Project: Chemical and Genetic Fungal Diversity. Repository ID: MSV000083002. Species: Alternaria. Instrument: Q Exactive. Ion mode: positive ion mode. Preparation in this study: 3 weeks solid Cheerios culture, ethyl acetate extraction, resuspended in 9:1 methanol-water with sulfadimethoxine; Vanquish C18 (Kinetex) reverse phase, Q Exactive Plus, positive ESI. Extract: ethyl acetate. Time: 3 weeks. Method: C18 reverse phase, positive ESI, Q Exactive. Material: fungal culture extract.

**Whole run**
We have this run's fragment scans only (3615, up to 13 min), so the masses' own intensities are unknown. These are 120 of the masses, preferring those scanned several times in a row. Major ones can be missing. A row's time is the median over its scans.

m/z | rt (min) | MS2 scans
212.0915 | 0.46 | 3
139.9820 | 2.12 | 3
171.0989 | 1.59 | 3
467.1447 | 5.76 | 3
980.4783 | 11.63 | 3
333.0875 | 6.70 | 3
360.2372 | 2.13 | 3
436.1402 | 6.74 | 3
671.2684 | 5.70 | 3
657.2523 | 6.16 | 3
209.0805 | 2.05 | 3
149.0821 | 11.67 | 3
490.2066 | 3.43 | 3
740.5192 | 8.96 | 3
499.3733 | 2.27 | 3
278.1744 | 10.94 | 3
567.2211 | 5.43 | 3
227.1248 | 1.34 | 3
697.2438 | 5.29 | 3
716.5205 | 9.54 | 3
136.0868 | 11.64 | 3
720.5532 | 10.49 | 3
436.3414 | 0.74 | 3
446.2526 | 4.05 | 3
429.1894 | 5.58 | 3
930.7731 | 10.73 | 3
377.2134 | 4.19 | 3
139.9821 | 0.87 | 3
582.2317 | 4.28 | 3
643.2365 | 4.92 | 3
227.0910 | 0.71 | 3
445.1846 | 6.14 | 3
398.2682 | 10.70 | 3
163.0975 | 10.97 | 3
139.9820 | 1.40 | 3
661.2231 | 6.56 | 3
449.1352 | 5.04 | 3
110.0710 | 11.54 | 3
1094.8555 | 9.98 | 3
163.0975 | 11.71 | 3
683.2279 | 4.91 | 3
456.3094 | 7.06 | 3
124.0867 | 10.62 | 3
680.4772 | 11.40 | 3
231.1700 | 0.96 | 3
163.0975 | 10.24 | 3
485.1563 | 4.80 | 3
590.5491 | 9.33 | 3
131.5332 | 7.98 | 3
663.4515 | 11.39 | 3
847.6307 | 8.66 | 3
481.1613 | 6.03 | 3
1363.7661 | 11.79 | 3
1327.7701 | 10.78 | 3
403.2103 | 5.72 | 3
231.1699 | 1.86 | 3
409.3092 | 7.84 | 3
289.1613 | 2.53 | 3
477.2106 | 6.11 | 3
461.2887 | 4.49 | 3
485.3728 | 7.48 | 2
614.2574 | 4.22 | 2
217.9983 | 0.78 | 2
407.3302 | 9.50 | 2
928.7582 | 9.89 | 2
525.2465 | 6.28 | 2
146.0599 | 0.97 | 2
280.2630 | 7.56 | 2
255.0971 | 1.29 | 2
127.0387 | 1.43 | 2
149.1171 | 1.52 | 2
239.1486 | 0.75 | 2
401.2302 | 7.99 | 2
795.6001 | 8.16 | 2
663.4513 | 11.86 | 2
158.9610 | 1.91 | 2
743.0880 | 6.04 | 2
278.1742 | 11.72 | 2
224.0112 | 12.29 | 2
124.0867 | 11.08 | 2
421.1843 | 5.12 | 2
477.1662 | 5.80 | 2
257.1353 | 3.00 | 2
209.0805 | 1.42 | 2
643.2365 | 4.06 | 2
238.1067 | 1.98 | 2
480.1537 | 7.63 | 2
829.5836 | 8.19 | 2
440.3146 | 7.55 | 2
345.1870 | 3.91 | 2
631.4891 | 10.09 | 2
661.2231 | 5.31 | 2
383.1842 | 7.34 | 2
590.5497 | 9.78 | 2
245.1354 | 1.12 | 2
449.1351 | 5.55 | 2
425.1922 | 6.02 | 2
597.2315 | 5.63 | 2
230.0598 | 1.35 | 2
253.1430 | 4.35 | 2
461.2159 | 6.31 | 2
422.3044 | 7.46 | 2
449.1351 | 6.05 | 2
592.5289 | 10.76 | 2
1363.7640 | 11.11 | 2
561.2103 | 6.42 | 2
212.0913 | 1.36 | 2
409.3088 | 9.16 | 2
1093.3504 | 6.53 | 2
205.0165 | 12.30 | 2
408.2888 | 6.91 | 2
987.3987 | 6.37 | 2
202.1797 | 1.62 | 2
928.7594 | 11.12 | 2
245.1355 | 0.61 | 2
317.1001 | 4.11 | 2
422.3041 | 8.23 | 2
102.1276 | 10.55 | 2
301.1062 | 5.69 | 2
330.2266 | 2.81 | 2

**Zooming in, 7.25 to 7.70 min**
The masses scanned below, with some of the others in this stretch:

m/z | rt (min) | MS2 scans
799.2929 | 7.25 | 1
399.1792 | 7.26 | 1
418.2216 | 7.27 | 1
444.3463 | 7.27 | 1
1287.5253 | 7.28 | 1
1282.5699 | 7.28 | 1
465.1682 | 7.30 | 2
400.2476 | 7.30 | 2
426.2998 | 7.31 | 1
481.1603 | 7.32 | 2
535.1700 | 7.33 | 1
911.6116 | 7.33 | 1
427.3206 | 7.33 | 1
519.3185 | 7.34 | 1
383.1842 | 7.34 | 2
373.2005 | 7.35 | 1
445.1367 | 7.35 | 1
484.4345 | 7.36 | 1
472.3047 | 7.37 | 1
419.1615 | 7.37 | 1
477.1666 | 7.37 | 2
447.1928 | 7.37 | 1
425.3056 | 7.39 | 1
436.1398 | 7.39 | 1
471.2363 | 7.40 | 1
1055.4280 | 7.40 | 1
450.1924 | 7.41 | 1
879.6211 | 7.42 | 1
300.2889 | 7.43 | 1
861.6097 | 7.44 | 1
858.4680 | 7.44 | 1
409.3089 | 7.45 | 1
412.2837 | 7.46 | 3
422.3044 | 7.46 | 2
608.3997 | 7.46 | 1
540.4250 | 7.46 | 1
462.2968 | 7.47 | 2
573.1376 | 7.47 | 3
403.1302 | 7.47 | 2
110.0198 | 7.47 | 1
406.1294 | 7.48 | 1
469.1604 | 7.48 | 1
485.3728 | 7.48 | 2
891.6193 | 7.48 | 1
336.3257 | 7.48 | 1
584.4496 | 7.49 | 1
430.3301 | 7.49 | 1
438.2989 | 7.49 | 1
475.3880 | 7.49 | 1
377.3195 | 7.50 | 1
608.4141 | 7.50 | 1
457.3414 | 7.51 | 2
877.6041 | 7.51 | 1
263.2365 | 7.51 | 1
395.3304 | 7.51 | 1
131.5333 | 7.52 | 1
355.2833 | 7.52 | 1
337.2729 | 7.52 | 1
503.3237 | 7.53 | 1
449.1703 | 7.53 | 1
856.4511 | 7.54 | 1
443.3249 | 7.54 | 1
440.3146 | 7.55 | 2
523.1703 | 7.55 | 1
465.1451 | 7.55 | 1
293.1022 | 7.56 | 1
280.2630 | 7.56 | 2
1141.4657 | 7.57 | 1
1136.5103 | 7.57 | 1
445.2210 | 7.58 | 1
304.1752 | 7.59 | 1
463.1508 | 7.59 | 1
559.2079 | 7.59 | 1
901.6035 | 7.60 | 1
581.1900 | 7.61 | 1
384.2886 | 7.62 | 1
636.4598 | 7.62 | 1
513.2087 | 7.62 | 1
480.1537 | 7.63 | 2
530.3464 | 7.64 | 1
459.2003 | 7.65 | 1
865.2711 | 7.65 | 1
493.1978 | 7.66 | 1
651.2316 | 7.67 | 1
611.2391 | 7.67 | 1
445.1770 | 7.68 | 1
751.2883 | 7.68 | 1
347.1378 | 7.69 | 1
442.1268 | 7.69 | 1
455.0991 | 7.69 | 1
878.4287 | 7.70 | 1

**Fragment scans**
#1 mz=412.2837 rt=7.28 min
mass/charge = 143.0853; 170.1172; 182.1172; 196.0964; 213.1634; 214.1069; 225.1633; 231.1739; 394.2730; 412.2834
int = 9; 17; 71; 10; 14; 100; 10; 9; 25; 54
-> The ion is C26H38NO3+. Confidence 0.99. Class: Prenol lipids.
Peak assignments:
- 412.2834 = precursor
- 394.2730 = C26H36NO2+
- 231.1739 = C16H23O+
- 225.1633 = C17H21+
- 213.1634 = C16H21+
- 196.0964 = C10H14NO3+
- 182.1172 = C10H16NO2+
- 170.1172 = C9H16NO2+
- 143.0853 = C11H11+

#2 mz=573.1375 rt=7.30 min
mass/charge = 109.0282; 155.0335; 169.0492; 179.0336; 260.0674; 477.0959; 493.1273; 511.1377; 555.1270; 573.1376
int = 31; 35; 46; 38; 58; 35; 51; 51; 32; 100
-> Likely Xanthoquinodin A1, COC(=O)C12Oc3cc4c(c(O)c3C(O)=C1C(=O)CCC2O)C1C=CC2(C4)C(=O)c3cc(C)cc(O)c3C(O)=C2C1=O or a close isomer (C31H24O11, [M+H]+). Confidence 0.83.
Peak assignments:
- 573.1376 = precursor
- 555.1270 = C31H23O10+
- 511.1377 = C30H23O8+
- 493.1273 = C30H21O7+
- 477.0959 = C29H17O7+
- 260.0674 = C14H12O5+•
- 179.0336 = C9H7O4+
- 169.0492 = C8H9O4+
- 155.0335 = C7H7O4+
- 109.0282 = C6H5O2+
Ranked candidates for C31H24O11 [M+H]+:
- Xanthoquinodin A1, COC(=O)C12Oc3cc4c(c(O)c3C(O)=C1C(=O)CCC2O)C1C=CC2(C4)C(=O)c3cc(C)cc(O)c3C(O)=C2C1=O: 0.32
- Xanthoquinodin B9, COC(=O)C12Oc3c(c(O)cc4c3C3C=CC5(C4)C(=O)c4cc(C)cc(O)c4C(O)=C5C3=O)C(O)=C1C(=O)CCC2O: 0.05
- none of these: 0.63

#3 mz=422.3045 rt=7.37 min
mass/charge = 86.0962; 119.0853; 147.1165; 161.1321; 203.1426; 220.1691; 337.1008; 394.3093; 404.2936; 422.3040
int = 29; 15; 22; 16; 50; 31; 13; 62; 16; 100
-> Best ion formula, uncertain: C28H40NO2+. Confidence 0.81.
Peak assignments:
- 422.3040 = precursor
- 404.2936 = C28H38NO+
- 394.3093 = C27H40NO+
- 220.1691 = C14H22NO+
- 203.1426 = C14H19O+
- 161.1321 = C12H17+
- 147.1165 = C11H15+
- 119.0853 = C9H11+
- 86.0962 = C5H12N+

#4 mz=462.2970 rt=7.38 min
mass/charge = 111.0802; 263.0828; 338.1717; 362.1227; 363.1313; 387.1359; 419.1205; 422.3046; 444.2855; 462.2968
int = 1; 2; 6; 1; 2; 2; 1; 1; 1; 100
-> The ion is C28H41NNaO3+. Another ion of the same compound would help confirm this.

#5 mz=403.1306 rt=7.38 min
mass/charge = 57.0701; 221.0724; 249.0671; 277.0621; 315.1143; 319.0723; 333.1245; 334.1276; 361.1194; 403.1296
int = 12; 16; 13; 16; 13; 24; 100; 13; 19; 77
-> Neutral losses: C2H2O to 361.1194. Low-mass fragments fit 57.0701 C4H9+.

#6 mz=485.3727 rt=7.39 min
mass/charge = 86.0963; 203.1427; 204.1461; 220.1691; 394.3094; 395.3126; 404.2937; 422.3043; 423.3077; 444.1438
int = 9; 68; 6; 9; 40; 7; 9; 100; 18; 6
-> Formula candidates: C30H49N2O3+, score 0.53. The first would be C30H48N2O3 as [M+H]+. Under C30H49N2O3+: peaks explained: 422.3043 C28H40NO2+, 404.2937 C28H38NO+, 394.3094 C27H40NO+, 220.1691 C14H22NO+, 203.1427 C14H19O+, 86.0963 C5H12N+. Neutral losses: C3H9NO2 to 394.3094.

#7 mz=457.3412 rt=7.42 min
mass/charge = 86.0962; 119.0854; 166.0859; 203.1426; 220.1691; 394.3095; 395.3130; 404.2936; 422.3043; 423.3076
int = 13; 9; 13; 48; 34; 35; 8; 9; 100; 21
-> C28H45N2O3+; most likely C28H41NO3 as [M+NH4]+. No structure assigned. Confidence 0.99.
Peak assignments:
- 422.3043 = C28H40NO2+
- 404.2936 = C28H38NO+
- 394.3095 = C27H40NO+
- 220.1691 = C14H22NO+
- 203.1426 = C14H19O+
- 166.0859 = C9H12NO2+
- 119.0854 = C9H11+
- 86.0962 = C5H12N+

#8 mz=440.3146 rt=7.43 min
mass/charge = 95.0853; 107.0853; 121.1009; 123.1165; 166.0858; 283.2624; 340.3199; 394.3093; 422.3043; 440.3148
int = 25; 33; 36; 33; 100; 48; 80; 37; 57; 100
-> Appears at about the same time as scan 7, and the two masses fit one molecule, C28H41NO3, as [M+NH4]+ there and [M+H]+ here. The ion is then C28H42NO3+.
Peak assignments:
- 440.3148 = precursor
- 422.3043 = C28H40NO2+
- 394.3093 = C27H40NO+
- 283.2624 = C18H35O2+
- 166.0858 = C9H12NO2+
- 123.1165 = C9H15+
- 121.1009 = C9H13+
- 107.0853 = C8H11+
- 95.0853 = C7H11+

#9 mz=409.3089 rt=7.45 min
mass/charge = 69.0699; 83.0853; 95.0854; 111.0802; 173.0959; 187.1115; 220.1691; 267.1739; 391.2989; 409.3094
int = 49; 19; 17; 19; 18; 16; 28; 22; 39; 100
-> Best ion formula, uncertain: C28H41O2+. A better scan would help confirm this. Confidence 0.80.
Peak assignments:
- 409.3094 = precursor
- 391.2989 = C28H39O+
- 267.1739 = C19H23O+
- 187.1115 = C13H15O+
- 173.0959 = C12H13O+
- 111.0802 = C7H11O+
- 95.0854 = C7H11+
- 83.0853 = C6H11+
- 69.0699 = C5H9+
Ranked candidates for C28H40O2 [M+H]+:
- CC(COc1ccccc1)C1CCC2C3CC=C4CC(O)CCC4(C)C3CCC12C: 0.14
- none of these: 0.86

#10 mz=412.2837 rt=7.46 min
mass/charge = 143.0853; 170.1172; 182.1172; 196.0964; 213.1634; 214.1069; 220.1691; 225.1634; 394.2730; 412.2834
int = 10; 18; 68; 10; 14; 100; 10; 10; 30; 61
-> The ion is C26H38NO3+. Confidence 0.99. Class: Prenol lipids.
Peak assignments:
- 412.2834 = precursor
- 394.2730 = C26H36NO2+
- 225.1634 = C17H21+
- 220.1691 = C14H22NO+
- 213.1634 = C16H21+
- 196.0964 = C10H14NO3+
- 182.1172 = C10H16NO2+
- 170.1172 = C9H16NO2+
- 143.0853 = C11H11+

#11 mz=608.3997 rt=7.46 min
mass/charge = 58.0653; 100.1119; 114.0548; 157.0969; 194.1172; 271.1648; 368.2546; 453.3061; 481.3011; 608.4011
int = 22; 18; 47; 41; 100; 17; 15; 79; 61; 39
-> C31H54N5O7+; most likely C31H53N5O7 as [M+H]+. No structure assigned. Confidence 0.99.
Peak assignments:
- 608.4011 = precursor
- 481.3011 = C24H41N4O6+
- 453.3061 = C23H41N4O5+
- 368.2546 = C19H34N3O4+
- 271.1648 = C13H23N2O4+
- 194.1172 = C11H16NO2+
- 157.0969 = C7H13N2O2+
- 114.0548 = C5H8NO2+
- 100.1119 = C6H14N+
- 58.0653 = C3H8N+
Ranked candidates for C31H53N5O7 [M+H]+:
- CCC(C)C1NC(=O)C2CCCN2C(=O)C(C(C)CC)OC(=O)CCNC(=O)C(C)N(C)C(=O)C(C(C)CC)N(C)C1=O: 0.07
- CCC(C)C1N=C(O)C2CCCN2C(=O)C(CC(C)C)OC(=O)CCN=C(O)C(C)N(C)C(=O)C(C(C)CC)N(C)C1=O: 0.06
- none of these: 0.87

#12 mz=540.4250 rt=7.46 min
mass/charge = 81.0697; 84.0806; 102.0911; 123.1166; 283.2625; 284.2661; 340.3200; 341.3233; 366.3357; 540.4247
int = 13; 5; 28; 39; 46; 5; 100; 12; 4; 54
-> C31H58NO6+; most likely C31H57NO6 as [M+H]+. No structure assigned. Confidence 0.96.
Peak assignments:
- 540.4247 = precursor
- 366.3357 = C23H44NO2+
- 340.3200 = C21H42NO2+
- 283.2625 = C18H35O2+
- 123.1166 = C9H15+
- 102.0911 = C5H12NO+
- 84.0806 = C5H10N+
- 81.0697 = C6H9+
Ranked candidates for C31H57NO6 [M+H]+:
- CCCCCCCCCCCCCCCC(=O)OCCN1C(C)(C)CC(OC(=O)CCC(=O)O)CC1(C)C (in silico): 0.23
- none of these: 0.77

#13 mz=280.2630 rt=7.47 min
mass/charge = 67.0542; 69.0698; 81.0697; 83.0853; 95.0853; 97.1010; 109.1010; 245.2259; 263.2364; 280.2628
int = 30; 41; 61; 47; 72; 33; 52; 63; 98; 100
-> Tentatively the lipid FA 18:2 amide (C18H33NO, [M+H]+). Confidence 0.66.
Peak assignments:
- 280.2628 = precursor
- 263.2364 = C18H31O+
- 245.2259 = C18H29+
- 109.1010 = C8H13+
- 97.1010 = C7H13+
- 95.0853 = C7H11+
- 83.0853 = C6H11+
- 81.0697 = C6H9+
- 69.0698 = C5H9+
- 67.0542 = C5H7+

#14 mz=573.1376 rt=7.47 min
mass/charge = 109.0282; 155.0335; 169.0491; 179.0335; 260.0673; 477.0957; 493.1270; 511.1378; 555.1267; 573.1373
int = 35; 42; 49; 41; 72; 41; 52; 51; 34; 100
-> Likely Xanthoquinodin A1, COC(=O)C12Oc3cc4c(c(O)c3C(O)=C1C(=O)CCC2O)C1C=CC2(C4)C(=O)c3cc(C)cc(O)c3C(O)=C2C1=O or a close isomer (C31H24O11, [M+H]+). Confidence 0.83.
Peak assignments:
- 573.1373 = precursor
- 555.1267 = C31H23O10+
- 511.1378 = C30H23O8+
- 493.1270 = C30H21O7+
- 477.0957 = C29H17O7+
- 260.0673 = C14H12O5+•
- 179.0335 = C9H7O4+
- 169.0491 = C8H9O4+
- 155.0335 = C7H7O4+
- 109.0282 = C6H5O2+
Ranked candidates for C31H24O11 [M+H]+:
- Xanthoquinodin A1, COC(=O)C12Oc3cc4c(c(O)c3C(O)=C1C(=O)CCC2O)C1C=CC2(C4)C(=O)c3cc(C)cc(O)c3C(O)=C2C1=O: 0.32
- Xanthoquinodin B9, COC(=O)C12Oc3c(c(O)cc4c3C3C=CC5(C4)C(=O)c4cc(C)cc(O)c4C(O)=C5C3=O)C(O)=C1C(=O)CCC2O: 0.05
- none of these: 0.63

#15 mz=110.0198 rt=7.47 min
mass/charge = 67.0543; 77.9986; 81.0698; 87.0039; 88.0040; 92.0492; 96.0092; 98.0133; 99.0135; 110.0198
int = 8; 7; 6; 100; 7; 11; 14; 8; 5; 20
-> Likely inorganic or metal-containing ion. A better scan would help confirm this. Confidence 0.89.

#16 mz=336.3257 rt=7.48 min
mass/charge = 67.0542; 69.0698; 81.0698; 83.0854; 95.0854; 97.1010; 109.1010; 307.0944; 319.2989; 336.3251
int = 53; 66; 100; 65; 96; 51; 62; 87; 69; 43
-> Tentatively the lipid FA 22:2 amide (C22H41NO, [M+H]+). Confidence 0.91.
Peak assignments:
- 336.3251 = precursor
- 319.2989 = C22H39O+
- 109.1010 = C8H13+
- 97.1010 = C7H13+
- 95.0854 = C7H11+
- 83.0854 = C6H11+
- 81.0698 = C6H9+
- 69.0698 = C5H9+
- 67.0542 = C5H7+

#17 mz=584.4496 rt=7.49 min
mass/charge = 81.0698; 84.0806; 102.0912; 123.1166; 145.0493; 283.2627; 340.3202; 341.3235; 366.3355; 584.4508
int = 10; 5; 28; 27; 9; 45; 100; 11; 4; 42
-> C33H62NO7+; most likely C33H61NO7 as [M+H]+. No structure assigned. Confidence 0.93. Class: Fatty Acyls.
Peak assignments:
- 584.4508 = precursor
- 366.3355 = C23H44NO2+
- 340.3202 = C21H42NO2+
- 283.2627 = C18H35O2+
- 145.0493 = C6H9O4+
- 123.1166 = C9H15+
- 102.0912 = C5H12NO+
- 84.0806 = C5H10N+
- 81.0698 = C6H9+
Ranked candidates for C33H61NO7 [M+H]+:
- CCCCCCCCCCCCCCCC(=O)OCCN1C(C)(C)CC(OC(=O)CCC(=O)OCCO)CC1(C)C (in silico): 0.19
- none of these: 0.81

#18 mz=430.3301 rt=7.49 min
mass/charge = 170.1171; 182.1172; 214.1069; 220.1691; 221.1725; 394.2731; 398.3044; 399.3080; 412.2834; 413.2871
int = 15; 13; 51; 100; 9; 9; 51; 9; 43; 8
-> Best ion formula, uncertain: C27H44NO3+. Confidence 0.90.
Peak assignments:
- 398.3044 = C26H40NO2+
- 220.1691 = C14H22NO+
- 182.1172 = C10H16NO2+
- 170.1171 = C9H16NO2+

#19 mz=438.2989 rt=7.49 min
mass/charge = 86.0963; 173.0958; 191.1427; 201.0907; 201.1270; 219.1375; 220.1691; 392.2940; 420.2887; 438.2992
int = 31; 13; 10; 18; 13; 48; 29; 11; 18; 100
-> The ion is C28H40NO3+. Confidence 0.99.
Peak assignments:
- 438.2992 = precursor
- 420.2887 = C28H38NO2+
- 392.2940 = C27H38NO+
- 220.1691 = C14H22NO+
- 219.1375 = C14H19O2+
- 201.1270 = C14H17O+
- 201.0907 = C13H13O2+
- 191.1427 = C13H19O+
- 173.0958 = C12H13O+
- 86.0963 = C5H12N+

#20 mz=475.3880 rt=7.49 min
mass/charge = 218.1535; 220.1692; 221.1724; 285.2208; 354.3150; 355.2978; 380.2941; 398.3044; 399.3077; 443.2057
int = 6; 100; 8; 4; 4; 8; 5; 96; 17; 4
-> Best ion formula, uncertain: C29H51N2O3+. Confidence 0.73.
Peak assignments:
- 398.3044 = C26H40NO2+
- 380.2941 = C26H38NO+
- 355.2978 = C25H39O+
- 354.3150 = C25H40N+
- 285.2208 = C20H29O+
- 220.1692 = C14H22NO+
- 218.1535 = C14H20NO+

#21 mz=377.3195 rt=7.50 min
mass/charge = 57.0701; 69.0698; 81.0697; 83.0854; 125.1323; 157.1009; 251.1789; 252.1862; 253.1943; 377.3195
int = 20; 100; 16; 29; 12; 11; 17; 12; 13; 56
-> The ion is C28H41+. Confidence 1.00. Class: Steroids and steroid derivatives.
Peak assignments:
- 377.3195 = precursor
- 253.1943 = C19H25+
- 252.1862 = C19H24+•
- 251.1789 = C19H23+
- 157.1009 = C12H13+
- 125.1323 = C9H17+
- 83.0854 = C6H11+
- 81.0697 = C6H9+
- 69.0698 = C5H9+
- 57.0701 = C4H9+

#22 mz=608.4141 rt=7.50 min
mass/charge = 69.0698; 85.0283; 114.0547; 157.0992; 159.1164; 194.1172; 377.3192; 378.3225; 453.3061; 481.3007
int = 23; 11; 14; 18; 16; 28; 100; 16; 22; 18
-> The ion is C34H58NO8+.

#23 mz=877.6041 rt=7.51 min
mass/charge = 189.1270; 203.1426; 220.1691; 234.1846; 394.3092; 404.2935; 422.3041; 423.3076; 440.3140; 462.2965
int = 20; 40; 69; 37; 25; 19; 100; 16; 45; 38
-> No annotation.

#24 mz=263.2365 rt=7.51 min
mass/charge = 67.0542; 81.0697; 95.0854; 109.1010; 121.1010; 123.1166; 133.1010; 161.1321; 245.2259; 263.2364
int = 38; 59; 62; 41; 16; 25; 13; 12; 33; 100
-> The ion is C18H31O+. Confidence 1.00.
Peak assignments:
- 263.2364 = precursor
- 245.2259 = C18H29+
- 161.1321 = C12H17+
- 133.1010 = C10H13+
- 123.1166 = C9H15+
- 121.1010 = C9H13+
- 109.1010 = C8H13+
- 95.0854 = C7H11+
- 81.0697 = C6H9+
- 67.0542 = C5H7+

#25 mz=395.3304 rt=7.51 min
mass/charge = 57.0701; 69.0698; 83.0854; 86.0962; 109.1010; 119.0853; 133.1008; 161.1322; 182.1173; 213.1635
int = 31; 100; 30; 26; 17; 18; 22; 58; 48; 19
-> Low-mass fragments fit 161.1322 C12H17+, 133.1008 C10H13+, 119.0853 C9H11+, 109.1010 C8H13+, 86.0962 C5H12N+, 83.0854 C6H11+, 69.0698 C5H9+, 57.0701 C4H9+. Commonly read as 86.0962 (leucine or isoleucine immonium), though other structures fit.

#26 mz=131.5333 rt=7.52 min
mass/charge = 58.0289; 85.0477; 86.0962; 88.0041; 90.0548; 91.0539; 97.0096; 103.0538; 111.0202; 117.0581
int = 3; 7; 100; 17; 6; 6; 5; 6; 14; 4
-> No annotation.

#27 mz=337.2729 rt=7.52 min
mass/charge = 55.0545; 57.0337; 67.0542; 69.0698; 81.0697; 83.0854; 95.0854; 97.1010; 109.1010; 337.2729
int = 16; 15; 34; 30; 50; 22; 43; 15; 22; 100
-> The ion is C21H37O3+. Confidence 1.00.
Peak assignments:
- 337.2729 = precursor
- 109.1010 = C8H13+
- 97.1010 = C7H13+
- 95.0854 = C7H11+
- 83.0854 = C6H11+
- 81.0697 = C6H9+
- 69.0698 = C5H9+
- 67.0542 = C5H7+
- 57.0337 = C3H5O+
- 55.0545 = C4H7+

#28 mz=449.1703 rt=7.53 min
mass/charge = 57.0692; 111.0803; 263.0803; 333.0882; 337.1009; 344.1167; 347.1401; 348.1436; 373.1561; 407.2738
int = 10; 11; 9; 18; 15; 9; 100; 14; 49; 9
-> Best ion formula, uncertain: C24H30ClO6+. A better scan would help confirm this. Confidence 0.74.
Peak assignments:
- 373.1561 = C22H26ClO3+
- 347.1401 = C20H24ClO3+
- 333.0882 = C18H18ClO4+
- 111.0803 = C7H11O+
- 57.0692 = C4H9+

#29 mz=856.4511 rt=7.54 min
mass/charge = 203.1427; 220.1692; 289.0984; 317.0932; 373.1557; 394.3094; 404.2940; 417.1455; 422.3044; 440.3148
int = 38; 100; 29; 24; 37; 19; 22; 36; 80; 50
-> Unassigned.

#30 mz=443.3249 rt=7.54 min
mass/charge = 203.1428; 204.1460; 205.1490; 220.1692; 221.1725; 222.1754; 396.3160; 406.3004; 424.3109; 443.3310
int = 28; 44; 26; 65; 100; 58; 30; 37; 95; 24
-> Best ion formula, uncertain: C27H43N2O3+. A better scan would help confirm this.

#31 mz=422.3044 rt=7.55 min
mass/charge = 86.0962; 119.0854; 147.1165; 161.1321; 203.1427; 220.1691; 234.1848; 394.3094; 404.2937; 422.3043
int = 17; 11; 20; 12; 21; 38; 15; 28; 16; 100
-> Comes out with scan 7, and together they fit one molecule, C28H41NO3, as [M+NH4]+ there and [M+H-H2O]+ here. So this ion is probably C28H40NO2+.
Peak assignments:
- 422.3043 = precursor
- 404.2937 = C28H38NO+
- 394.3094 = C27H40NO+
- 234.1848 = C15H24NO+
- 220.1691 = C14H22NO+
- 203.1427 = C14H19O+
- 161.1321 = C12H17+
- 147.1165 = C11H15+
- 119.0854 = C9H11+
- 86.0962 = C5H12N+

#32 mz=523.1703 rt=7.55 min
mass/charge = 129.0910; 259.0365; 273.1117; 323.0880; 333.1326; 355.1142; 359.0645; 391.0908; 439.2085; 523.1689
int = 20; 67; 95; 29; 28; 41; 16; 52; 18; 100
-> Low-mass fragments fit 129.0910 C7H13O2+.

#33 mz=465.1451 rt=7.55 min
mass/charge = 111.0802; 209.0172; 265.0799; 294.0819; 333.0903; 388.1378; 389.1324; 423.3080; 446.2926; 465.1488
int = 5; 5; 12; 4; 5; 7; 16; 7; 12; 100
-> Low-mass fragments fit 111.0802 C7H11O+.

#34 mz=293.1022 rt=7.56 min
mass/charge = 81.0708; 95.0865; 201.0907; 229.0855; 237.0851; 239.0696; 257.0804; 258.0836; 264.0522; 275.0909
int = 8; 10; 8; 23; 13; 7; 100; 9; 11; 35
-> Tentative: Altenuene (C15H16O6, [M+H]+), COc1cc(O)c2c(c1)C1=CC(O)C(O)CC1(C)OC2=O, or a close isomer. (Organoheterocyclic compounds > Benzopyrans).
Peak assignments:
- 275.0909 = C15H15O5+
- 257.0804 = C15H13O4+
- 239.0696 = C15H11O3+
- 229.0855 = C14H13O3+
- 201.0907 = C13H13O2+

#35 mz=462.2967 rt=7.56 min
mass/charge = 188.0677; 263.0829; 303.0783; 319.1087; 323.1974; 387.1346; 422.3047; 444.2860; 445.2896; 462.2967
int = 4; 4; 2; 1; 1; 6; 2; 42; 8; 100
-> Appears at about the same time as scan 7, and together they fit one molecule, C28H41NO3, as [M+NH4]+ there and [M+Na]+ here. That would make the ion C28H41NNaO3+.
Peak assignments:
- 462.2967 = precursor
- 444.2860 = C28H39NNaO2+
- 422.3047 = C28H40NO2+
- 188.0677 = C9H11NNaO2+

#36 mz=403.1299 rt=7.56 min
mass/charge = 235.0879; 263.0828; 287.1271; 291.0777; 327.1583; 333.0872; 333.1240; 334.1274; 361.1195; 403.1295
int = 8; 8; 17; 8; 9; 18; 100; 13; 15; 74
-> Formula candidates: C22H24ClO5+, score 0.18. Neutral losses: C2H2O to 361.1195.

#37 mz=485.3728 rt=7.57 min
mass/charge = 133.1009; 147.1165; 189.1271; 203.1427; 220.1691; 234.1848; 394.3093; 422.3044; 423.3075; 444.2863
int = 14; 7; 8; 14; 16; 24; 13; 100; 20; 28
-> Formula candidates: C30H49N2O3+, score 0.28. Neutral losses: C3H9NO2 to 394.3093. Low-mass fragments fit 147.1165 C11H15+, 133.1009 C10H13+.

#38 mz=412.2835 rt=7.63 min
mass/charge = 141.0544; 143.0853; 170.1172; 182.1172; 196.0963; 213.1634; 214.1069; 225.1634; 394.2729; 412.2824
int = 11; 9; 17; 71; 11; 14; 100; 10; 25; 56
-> The ion is C26H38NO3+. Confidence 0.99. Class: Prenol lipids.
Peak assignments:
- 412.2824 = precursor
- 394.2729 = C26H36NO2+
- 225.1634 = C17H21+
- 213.1634 = C16H21+
- 196.0963 = C10H14NO3+
- 182.1172 = C10H16NO2+
- 170.1172 = C9H16NO2+
- 143.0853 = C11H11+
- 141.0544 = C7H9O3+

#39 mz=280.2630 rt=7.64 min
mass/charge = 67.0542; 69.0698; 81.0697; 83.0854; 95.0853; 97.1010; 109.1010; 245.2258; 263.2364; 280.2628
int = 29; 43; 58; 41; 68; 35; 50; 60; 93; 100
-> Tentatively the lipid FA 18:2 amide (C18H33NO, [M+H]+). Confidence 0.66.
Peak assignments:
- 280.2628 = precursor
- 263.2364 = C18H31O+
- 245.2258 = C18H29+
- 109.1010 = C8H13+
- 97.1010 = C7H13+
- 95.0853 = C7H11+
- 83.0854 = C6H11+
- 81.0697 = C6H9+
- 69.0698 = C5H9+
- 67.0542 = C5H7+

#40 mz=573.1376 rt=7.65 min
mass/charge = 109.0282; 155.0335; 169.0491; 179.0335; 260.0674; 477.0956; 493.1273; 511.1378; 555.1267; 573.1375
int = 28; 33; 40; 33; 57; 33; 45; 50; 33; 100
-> Likely Xanthoquinodin A1, COC(=O)C12Oc3cc4c(c(O)c3C(O)=C1C(=O)CCC2O)C1C=CC2(C4)C(=O)c3cc(C)cc(O)c3C(O)=C2C1=O or a close isomer (C31H24O11, [M+H]+). Confidence 0.83.
Peak assignments:
- 573.1375 = precursor
- 555.1267 = C31H23O10+
- 511.1378 = C30H23O8+
- 493.1273 = C30H21O7+
- 477.0956 = C29H17O7+
- 260.0674 = C14H12O5+•
- 179.0335 = C9H7O4+
- 169.0491 = C8H9O4+
- 155.0335 = C7H7O4+
- 109.0282 = C6H5O2+
Ranked candidates for C31H24O11 [M+H]+:
- Xanthoquinodin A1, COC(=O)C12Oc3cc4c(c(O)c3C(O)=C1C(=O)CCC2O)C1C=CC2(C4)C(=O)c3cc(C)cc(O)c3C(O)=C2C1=O: 0.32
- Xanthoquinodin B9, COC(=O)C12Oc3c(c(O)cc4c3C3C=CC5(C4)C(=O)c4cc(C)cc(O)c4C(O)=C5C3=O)C(O)=C1C(=O)CCC2O: 0.05
- none of these: 0.63

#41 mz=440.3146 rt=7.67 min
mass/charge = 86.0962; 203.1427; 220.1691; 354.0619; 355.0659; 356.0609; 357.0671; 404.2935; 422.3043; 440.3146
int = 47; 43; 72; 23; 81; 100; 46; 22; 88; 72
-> This mass peaks at the same time as that of scan 7, and together they fit one molecule, C28H41NO3, as [M+NH4]+ there and [M+H]+ here. The ion is then C28H42NO3+.
Peak assignments:
- 440.3146 = precursor
- 422.3043 = C28H40NO2+
- 404.2935 = C28H38NO+
- 220.1691 = C14H22NO+
- 203.1427 = C14H19O+
- 86.0962 = C5H12N+

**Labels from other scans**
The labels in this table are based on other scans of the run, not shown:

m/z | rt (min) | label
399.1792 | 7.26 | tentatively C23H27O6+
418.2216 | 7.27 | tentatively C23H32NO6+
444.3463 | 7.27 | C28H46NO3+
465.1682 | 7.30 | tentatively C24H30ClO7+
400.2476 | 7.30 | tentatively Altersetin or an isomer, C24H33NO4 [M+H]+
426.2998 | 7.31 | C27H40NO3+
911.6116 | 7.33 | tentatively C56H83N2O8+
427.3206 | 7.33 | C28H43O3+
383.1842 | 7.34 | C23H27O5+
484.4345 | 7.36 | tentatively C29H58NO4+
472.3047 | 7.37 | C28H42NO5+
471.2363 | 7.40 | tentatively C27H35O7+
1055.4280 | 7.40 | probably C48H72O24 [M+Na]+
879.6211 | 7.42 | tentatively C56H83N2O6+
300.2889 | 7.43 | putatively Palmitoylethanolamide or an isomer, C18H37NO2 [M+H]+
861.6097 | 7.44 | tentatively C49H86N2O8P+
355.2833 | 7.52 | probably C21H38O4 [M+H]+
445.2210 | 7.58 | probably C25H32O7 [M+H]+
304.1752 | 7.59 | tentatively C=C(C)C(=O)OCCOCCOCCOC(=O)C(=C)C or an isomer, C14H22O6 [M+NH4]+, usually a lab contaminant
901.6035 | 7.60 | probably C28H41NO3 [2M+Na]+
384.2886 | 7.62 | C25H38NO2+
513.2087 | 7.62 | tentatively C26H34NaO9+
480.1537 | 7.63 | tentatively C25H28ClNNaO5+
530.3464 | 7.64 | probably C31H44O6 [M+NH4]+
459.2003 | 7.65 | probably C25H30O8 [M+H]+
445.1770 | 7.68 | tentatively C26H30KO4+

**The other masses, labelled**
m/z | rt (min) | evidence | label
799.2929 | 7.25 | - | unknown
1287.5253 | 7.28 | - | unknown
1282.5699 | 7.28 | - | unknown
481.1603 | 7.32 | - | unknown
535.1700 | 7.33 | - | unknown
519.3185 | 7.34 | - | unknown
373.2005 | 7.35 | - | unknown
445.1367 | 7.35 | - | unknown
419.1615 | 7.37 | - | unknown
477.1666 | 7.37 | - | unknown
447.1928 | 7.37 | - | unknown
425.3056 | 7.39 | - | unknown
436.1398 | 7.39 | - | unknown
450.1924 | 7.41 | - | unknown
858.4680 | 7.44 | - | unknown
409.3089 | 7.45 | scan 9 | tentatively C28H41O2+
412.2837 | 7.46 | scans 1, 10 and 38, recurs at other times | C26H38NO3+ (perhaps background, or a peak's tail)
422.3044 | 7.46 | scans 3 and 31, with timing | probably [M+H-H2O]+ of the molecule that gives 457.3414 (C28H41NO3)
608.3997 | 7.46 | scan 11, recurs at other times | probably C31H53N5O7 [M+H]+ (perhaps background, or a peak's tail)
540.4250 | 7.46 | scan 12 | probably C31H57NO6 [M+H]+
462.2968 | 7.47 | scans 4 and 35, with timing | probably [M+Na]+ of the molecule that gives 457.3414 (C28H41NO3)
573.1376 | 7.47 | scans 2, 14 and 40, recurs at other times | likely Xanthoquinodin A1 or an isomer, C31H24O11 [M+H]+ (perhaps background, or a peak's tail)
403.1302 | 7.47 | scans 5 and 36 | unknown
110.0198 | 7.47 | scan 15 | probably an inorganic or metal-containing ion
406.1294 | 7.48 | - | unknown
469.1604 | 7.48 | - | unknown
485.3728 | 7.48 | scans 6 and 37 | unknown
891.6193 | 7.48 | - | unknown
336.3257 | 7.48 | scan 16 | tentatively FA 22:2 amide, C22H41NO [M+H]+, usually a lab contaminant
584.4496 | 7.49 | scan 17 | probably C33H61NO7 [M+H]+
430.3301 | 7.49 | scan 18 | tentatively C27H44NO3+
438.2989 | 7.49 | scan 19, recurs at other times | C28H40NO3+ (perhaps background, or a peak's tail)
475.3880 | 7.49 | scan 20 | tentatively C29H51N2O3+
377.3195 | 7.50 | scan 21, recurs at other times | C28H41+ (perhaps background, or a peak's tail)
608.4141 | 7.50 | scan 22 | probably C34H58NO8+
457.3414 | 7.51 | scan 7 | probably C28H41NO3 [M+NH4]+
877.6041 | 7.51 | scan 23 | unknown
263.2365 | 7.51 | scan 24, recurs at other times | C18H31O+ (perhaps background, or a peak's tail)
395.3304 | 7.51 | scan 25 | unknown
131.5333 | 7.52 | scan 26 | unknown
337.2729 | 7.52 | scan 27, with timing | probably [M+H-H2O]+ of the molecule that gives 355.2833 (C21H38O4)
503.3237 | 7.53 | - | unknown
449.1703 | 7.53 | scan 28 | tentatively C24H30ClO6+
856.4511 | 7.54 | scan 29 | unknown
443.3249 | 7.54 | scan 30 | tentatively C27H43N2O3+
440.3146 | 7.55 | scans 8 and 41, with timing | probably [M+H]+ of the molecule that gives 457.3414 (C28H41NO3)
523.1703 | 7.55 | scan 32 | unknown
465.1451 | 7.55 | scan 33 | unknown
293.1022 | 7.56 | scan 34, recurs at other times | tentatively Altenuene or an isomer, C15H16O6 [M+H]+ (perhaps background, or a peak's tail)
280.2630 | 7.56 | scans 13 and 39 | tentatively FA 18:2 amide, C18H33NO [M+H]+
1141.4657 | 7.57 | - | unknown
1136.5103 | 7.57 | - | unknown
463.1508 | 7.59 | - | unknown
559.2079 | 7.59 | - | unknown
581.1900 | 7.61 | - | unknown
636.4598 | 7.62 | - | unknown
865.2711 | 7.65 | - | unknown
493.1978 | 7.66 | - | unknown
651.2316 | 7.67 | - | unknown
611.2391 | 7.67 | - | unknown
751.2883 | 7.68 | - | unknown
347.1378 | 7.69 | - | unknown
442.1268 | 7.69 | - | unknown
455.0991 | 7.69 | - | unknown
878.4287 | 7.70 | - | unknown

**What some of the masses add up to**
- At 7.51 min, 4 masses probably come from one molecule, C28H41NO3: 457.3414 [M+NH4]+, 440.3146 [M+H]+, 462.2968 [M+Na]+ and 422.3044 [M+H-H2O]+.
- At 7.52 min, 2 masses probably come from one molecule, C21H38O4: 355.2833 [M+H]+ and 337.2729 [M+H-H2O]+.